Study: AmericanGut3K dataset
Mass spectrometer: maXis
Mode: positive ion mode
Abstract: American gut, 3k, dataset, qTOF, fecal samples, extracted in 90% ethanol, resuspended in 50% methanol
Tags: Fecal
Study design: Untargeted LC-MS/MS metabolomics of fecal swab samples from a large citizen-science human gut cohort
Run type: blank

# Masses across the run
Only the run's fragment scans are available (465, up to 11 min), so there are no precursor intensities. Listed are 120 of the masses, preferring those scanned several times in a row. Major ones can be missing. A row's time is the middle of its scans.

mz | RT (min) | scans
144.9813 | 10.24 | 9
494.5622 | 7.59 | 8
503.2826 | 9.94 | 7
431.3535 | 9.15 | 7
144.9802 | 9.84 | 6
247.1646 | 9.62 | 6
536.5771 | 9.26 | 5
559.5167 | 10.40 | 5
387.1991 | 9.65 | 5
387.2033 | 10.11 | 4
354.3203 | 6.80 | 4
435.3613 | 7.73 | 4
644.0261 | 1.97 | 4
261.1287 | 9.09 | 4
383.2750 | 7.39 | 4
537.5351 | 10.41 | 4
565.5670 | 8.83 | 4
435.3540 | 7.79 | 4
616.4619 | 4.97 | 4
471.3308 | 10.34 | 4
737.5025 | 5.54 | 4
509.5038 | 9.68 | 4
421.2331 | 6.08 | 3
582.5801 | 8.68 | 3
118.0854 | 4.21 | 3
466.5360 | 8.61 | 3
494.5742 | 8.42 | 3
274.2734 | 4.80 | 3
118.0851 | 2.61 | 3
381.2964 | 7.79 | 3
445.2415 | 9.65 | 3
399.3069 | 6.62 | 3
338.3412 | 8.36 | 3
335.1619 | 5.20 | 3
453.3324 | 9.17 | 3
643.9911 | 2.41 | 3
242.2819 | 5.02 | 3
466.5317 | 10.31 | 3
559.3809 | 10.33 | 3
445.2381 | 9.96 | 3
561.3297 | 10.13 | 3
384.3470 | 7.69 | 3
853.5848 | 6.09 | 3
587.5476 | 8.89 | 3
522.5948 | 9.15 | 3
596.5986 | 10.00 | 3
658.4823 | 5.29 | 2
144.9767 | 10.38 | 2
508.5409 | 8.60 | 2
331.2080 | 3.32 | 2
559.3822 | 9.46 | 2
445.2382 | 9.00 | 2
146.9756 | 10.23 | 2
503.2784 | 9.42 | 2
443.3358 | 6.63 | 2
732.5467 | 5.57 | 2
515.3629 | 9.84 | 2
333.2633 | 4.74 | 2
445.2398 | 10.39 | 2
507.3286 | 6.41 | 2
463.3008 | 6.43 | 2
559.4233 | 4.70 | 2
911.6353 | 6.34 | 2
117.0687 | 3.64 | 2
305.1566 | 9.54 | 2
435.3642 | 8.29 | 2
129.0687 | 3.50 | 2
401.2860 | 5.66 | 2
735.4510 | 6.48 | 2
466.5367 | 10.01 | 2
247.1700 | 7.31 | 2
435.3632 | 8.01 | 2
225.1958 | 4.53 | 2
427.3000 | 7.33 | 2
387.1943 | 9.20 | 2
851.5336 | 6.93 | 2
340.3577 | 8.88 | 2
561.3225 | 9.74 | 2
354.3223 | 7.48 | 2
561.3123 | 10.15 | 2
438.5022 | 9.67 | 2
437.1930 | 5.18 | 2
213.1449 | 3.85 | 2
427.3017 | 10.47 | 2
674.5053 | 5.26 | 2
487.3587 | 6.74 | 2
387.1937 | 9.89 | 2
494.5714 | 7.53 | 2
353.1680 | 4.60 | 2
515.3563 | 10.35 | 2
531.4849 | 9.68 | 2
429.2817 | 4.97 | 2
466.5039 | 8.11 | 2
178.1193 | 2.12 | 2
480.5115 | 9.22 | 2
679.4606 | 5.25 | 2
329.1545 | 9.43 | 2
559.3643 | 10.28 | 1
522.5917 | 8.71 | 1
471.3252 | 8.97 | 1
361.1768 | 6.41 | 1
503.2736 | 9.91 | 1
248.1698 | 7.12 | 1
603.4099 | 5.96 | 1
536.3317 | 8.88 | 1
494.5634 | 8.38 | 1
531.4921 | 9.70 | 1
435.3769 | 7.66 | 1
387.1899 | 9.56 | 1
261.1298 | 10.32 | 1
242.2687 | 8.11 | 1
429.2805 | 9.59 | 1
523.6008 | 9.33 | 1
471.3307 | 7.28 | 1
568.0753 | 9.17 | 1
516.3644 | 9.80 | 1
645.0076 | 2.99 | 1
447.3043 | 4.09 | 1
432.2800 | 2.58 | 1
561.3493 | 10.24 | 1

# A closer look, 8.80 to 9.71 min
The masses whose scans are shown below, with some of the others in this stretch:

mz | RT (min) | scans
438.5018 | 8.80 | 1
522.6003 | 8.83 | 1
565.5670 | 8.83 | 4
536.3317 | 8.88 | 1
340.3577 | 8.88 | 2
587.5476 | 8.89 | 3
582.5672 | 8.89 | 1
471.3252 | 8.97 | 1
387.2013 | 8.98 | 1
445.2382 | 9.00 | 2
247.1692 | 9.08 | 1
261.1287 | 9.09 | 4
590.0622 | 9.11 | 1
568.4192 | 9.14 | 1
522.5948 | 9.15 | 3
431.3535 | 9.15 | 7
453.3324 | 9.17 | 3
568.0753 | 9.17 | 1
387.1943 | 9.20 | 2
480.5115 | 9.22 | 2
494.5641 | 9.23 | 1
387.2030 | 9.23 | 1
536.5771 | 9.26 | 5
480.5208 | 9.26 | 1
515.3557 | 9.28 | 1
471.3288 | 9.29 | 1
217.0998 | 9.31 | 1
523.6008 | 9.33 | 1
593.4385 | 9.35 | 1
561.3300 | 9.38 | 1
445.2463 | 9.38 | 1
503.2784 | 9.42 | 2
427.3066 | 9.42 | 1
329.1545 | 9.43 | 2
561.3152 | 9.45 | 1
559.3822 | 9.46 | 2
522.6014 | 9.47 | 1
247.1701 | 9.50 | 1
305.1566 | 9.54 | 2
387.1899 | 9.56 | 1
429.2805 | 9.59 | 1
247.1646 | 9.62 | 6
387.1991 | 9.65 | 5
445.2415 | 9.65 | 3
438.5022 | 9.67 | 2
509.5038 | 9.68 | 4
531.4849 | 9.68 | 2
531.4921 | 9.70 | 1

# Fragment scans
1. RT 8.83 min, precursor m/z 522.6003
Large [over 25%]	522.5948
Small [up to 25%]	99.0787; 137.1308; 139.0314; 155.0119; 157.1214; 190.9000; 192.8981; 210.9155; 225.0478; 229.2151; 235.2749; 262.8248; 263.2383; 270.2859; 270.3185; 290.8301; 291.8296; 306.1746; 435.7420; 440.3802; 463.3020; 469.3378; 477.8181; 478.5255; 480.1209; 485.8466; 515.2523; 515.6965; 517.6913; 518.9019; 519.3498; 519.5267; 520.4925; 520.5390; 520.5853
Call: Best ion formula, uncertain: C36H76N+. A better scan would help confirm this.

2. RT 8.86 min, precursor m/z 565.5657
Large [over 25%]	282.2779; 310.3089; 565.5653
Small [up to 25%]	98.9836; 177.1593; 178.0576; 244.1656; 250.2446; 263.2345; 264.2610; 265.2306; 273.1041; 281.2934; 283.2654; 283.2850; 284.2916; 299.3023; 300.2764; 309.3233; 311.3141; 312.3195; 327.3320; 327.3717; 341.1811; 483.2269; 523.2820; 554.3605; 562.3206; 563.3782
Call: Likely N-[2-(hexadecanoylamino)ethyl]octadecanamide, CCCCCCCCCCCCCCCCCC(=O)NCCNC(=O)CCCCCCCCCCCCCCC or a close isomer (C36H72N2O2, [M+H]+). Likely class: Fatty Acyls. A better scan would help confirm this.
Peak formulas, by exact mass:
m/z 281.2934 C18H37N2+
m/z 282.2779 C18H36NO+
m/z 310.3089 C20H40NO+
m/z 327.3717 C21H47N2+
m/z 565.5653 C36H73N2O2+ precursor

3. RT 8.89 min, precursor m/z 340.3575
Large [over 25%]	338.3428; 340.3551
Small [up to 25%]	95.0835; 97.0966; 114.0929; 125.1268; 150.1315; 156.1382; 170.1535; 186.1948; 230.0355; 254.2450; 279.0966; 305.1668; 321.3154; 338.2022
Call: Best ion formula, uncertain: C22H46NO+.

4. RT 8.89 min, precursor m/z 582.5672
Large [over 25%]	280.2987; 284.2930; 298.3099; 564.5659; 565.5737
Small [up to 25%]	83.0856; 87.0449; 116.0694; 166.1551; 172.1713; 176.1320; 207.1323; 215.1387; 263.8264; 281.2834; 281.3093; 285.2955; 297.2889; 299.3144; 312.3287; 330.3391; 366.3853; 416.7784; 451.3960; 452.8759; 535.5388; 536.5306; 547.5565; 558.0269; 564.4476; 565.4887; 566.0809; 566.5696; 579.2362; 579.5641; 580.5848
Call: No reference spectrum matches. No confident formula. Low-mass fragments fit 116.0694 C5H10NO2+, 87.0449 C4H7O2+, 83.0856 C6H11+.

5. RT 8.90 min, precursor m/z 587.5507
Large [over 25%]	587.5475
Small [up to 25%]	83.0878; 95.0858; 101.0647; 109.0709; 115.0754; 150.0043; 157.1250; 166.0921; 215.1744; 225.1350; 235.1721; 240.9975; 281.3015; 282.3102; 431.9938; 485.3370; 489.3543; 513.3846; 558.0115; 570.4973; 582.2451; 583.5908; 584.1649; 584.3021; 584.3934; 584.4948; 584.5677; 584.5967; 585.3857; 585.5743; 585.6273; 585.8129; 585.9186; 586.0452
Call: Appears at about the same time as scan 2, and together they fit one molecule, C36H72N2O2, as [M+H]+ there and [M+Na]+ here. The ion is then C36H72N2NaO2+.

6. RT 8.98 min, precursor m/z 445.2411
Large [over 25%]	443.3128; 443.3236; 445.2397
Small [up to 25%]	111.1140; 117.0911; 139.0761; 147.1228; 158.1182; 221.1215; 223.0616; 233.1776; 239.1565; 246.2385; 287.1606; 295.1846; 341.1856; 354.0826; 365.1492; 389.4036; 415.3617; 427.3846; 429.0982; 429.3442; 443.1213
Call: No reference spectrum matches. No confident formula. Low-mass fragments fit 158.1182 C8H16NO2+, 147.1228 C5H15N4O+, 139.0761 C8H11O2+, 117.0911 C6H13O2+.

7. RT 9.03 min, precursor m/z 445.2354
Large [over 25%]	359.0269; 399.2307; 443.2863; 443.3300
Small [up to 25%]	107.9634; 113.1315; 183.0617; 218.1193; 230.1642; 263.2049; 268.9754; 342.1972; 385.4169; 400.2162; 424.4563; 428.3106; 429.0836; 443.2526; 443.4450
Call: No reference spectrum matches. No confident formula. Precursor loses CH2O2 to 399.2307. Low-mass fragments fit 113.1315 C8H17+.

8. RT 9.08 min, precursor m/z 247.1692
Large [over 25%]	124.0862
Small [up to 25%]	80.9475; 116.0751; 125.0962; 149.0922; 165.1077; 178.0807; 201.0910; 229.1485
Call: Best ion formula, uncertain: C16H23O2+. A better scan would help confirm this. Much of the strong signal is not assigned to this ion.

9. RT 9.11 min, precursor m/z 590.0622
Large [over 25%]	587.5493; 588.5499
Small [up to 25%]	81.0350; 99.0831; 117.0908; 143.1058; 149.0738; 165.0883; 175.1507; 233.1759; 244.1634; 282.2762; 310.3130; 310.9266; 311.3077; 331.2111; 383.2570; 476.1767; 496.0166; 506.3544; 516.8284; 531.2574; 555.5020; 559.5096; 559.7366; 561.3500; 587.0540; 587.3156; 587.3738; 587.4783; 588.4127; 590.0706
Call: Reads as inorganic or metal-containing ion.

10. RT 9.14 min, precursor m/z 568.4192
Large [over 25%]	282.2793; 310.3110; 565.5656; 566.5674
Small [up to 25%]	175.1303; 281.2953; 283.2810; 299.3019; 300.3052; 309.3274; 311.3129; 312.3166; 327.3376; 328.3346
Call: Best ion formula, uncertain: C32H58NO7+. A better scan would help confirm this. Much of the strong signal is not assigned to this ion.

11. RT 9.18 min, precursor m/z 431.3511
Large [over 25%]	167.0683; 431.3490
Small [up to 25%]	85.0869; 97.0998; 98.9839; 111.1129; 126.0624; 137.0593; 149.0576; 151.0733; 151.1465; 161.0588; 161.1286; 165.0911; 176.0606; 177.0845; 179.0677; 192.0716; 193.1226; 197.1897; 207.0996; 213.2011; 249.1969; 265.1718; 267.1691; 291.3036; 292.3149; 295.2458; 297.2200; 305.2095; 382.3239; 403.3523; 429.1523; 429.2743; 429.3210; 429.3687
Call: Best ion formula, uncertain: C28H47O3+.

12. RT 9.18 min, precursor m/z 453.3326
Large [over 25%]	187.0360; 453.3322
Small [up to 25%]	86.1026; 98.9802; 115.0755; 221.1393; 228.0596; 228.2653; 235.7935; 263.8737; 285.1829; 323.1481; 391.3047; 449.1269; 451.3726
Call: Best ion formula, uncertain: C23H50O6P+. A better scan would help confirm this.
Chance of each structure for C23H49O6P [M+H]+:
2,3-dihydroxypropyl icosyl hydrogen phosphate, CCCCCCCCCCCCCCCCCCCCOP(=O)(O)OCC(O)CO (0.08)
CC(C)(CCCCCO)CCCCOCCCCC(C)(C)CCCCOP(=O)(O)O (0.03)
not listed (0.89)
Peak formulas, by exact mass:
m/z 115.0755 C6H11O2+
m/z 187.0360 C4H12O6P+
m/z 285.1829 C12H30O5P+ loss of C11H20O
m/z 453.3322 C23H50O6P+ precursor

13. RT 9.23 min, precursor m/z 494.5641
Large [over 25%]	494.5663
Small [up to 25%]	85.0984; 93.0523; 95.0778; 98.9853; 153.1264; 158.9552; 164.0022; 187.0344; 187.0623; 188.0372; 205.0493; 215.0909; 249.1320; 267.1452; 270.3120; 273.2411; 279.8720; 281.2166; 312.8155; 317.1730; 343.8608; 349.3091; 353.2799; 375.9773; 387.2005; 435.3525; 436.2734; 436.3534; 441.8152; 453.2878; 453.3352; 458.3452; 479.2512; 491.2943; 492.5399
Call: Best ion formula, uncertain: C34H72N+. A better scan would help confirm this.

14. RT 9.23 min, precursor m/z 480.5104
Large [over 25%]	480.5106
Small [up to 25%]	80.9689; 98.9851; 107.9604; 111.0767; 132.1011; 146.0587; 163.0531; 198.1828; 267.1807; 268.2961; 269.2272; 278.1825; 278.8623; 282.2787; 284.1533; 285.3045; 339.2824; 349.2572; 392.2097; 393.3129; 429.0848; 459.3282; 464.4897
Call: Best ion formula, uncertain: C32H66NO+. A better scan would help confirm this.

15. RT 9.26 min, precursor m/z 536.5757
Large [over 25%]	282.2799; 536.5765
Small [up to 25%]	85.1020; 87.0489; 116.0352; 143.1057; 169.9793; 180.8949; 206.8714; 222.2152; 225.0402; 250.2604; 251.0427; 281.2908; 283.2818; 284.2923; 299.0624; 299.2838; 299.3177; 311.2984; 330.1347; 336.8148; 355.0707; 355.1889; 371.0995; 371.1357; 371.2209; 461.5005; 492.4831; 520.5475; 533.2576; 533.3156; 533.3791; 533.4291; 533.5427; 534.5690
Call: Best ion formula, uncertain: C36H74NO+.

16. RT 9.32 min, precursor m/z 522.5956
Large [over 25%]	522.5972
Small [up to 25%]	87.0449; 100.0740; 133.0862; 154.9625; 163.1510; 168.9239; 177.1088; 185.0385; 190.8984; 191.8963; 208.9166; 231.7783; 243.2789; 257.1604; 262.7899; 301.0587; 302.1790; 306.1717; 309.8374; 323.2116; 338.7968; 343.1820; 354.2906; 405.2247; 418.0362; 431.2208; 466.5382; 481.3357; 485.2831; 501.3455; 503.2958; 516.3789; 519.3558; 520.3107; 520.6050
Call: Best ion formula, uncertain: C36H76N+. A better scan would help confirm this.

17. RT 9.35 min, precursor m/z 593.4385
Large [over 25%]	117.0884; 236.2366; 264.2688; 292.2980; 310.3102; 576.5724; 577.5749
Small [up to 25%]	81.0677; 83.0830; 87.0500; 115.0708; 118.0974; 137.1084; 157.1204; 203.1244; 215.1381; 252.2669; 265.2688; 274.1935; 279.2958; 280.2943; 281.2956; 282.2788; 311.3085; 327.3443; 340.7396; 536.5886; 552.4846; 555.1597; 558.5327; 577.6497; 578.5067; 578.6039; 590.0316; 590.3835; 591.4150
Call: Best ion formula, uncertain: C30H61N2O9+. A better scan would help confirm this.
Peak formulas, by exact mass:
m/z 215.1381 C10H19N2O3+
m/z 236.2366 C16H30N+
m/z 252.2669 C17H34N+
m/z 264.2688 C18H34N+
m/z 281.2956 C18H37N2+
m/z 282.2788 C18H36NO+
m/z 292.2980 C20H38N+
m/z 310.3102 C20H40NO+

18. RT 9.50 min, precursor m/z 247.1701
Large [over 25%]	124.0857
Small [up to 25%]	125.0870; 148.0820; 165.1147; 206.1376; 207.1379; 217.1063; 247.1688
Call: Best ion formula, uncertain: C16H23O2+. A better scan would help confirm this. Much of the strong signal is not assigned to this ion.

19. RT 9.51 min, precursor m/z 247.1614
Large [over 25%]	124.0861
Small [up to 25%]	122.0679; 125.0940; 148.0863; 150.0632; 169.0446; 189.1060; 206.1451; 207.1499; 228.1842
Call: The ion at 124.0861 would be the monomer if this is a proton-bound dimer. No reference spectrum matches. No confident formula. Low-mass fragments fit 124.0861 C6H10N3+.

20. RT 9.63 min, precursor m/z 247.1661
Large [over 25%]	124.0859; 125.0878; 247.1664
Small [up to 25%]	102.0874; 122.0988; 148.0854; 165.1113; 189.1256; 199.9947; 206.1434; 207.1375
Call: Ion formula C12H19N6+; adduct and structure open. A better scan would help confirm this.
Peak formulas, by exact mass:
m/z 124.0859 C6H10N3+ loss of C6H9N3
m/z 247.1664 C12H19N6+ precursor

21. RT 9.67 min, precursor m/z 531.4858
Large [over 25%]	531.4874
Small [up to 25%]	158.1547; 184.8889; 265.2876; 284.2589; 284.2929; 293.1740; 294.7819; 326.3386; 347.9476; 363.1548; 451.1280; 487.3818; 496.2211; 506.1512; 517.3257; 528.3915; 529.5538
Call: Best ion formula, uncertain: C32H64N2NaO2+. This ion alone may not settle the call.

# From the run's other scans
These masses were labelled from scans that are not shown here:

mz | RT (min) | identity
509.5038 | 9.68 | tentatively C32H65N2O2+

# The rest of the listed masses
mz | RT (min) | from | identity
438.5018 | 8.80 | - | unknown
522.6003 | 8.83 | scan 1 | tentatively C36H76N+
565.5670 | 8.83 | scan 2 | likely N-[2-(hexadecanoylamino)ethyl]octadecanamide or an isomer, C36H72N2O2 [M+H]+, usually a lab contaminant
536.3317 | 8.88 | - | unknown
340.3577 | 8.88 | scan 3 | tentatively C22H46NO+
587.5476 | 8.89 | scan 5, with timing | probably [M+Na]+ of the molecule that gives 565.5670 (likely N-[2-(hexadecanoylamino)ethyl]octadecanamide or an isomer), usually a lab contaminant
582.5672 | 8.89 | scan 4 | unknown
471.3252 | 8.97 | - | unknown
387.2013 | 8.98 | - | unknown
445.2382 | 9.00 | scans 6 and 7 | unknown
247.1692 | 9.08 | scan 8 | tentatively C16H23O2+ (the spectrum may be mixed)
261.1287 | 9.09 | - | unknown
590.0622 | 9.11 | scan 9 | probably an inorganic or metal-containing ion
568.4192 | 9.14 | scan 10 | tentatively C32H58NO7+ (the spectrum may be mixed)
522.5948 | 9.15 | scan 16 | tentatively C36H76N+
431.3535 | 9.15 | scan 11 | tentatively C28H47O3+
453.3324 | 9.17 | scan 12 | tentatively C23H50O6P+
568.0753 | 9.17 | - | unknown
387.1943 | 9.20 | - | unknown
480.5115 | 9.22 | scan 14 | tentatively C32H66NO+
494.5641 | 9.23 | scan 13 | tentatively C34H72N+
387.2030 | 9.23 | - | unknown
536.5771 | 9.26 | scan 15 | tentatively C36H74NO+
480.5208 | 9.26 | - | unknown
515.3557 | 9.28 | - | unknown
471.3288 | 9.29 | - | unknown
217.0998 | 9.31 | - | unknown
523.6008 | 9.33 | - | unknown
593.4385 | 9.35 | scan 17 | tentatively C30H61N2O9+
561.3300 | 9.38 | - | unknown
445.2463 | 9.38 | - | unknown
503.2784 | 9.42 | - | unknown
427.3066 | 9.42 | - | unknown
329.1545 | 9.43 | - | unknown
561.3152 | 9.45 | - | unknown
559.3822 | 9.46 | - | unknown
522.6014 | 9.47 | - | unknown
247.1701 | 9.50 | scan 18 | tentatively C16H23O2+ (the spectrum may be mixed)
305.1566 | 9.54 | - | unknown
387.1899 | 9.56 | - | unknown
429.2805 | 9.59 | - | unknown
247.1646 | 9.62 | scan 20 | probably C12H19N6+
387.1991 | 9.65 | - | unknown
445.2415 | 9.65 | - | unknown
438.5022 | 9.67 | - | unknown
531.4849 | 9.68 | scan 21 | tentatively C32H64N2NaO2+
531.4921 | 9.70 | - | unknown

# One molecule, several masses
- At 8.83 min, 2 masses probably come from one molecule, likely N-[2-(hexadecanoylamino)ethyl]octadecanamide or an isomer (C36H72N2O2), usually a lab contaminant: 565.5670 [M+H]+ and 587.5476 [M+Na]+.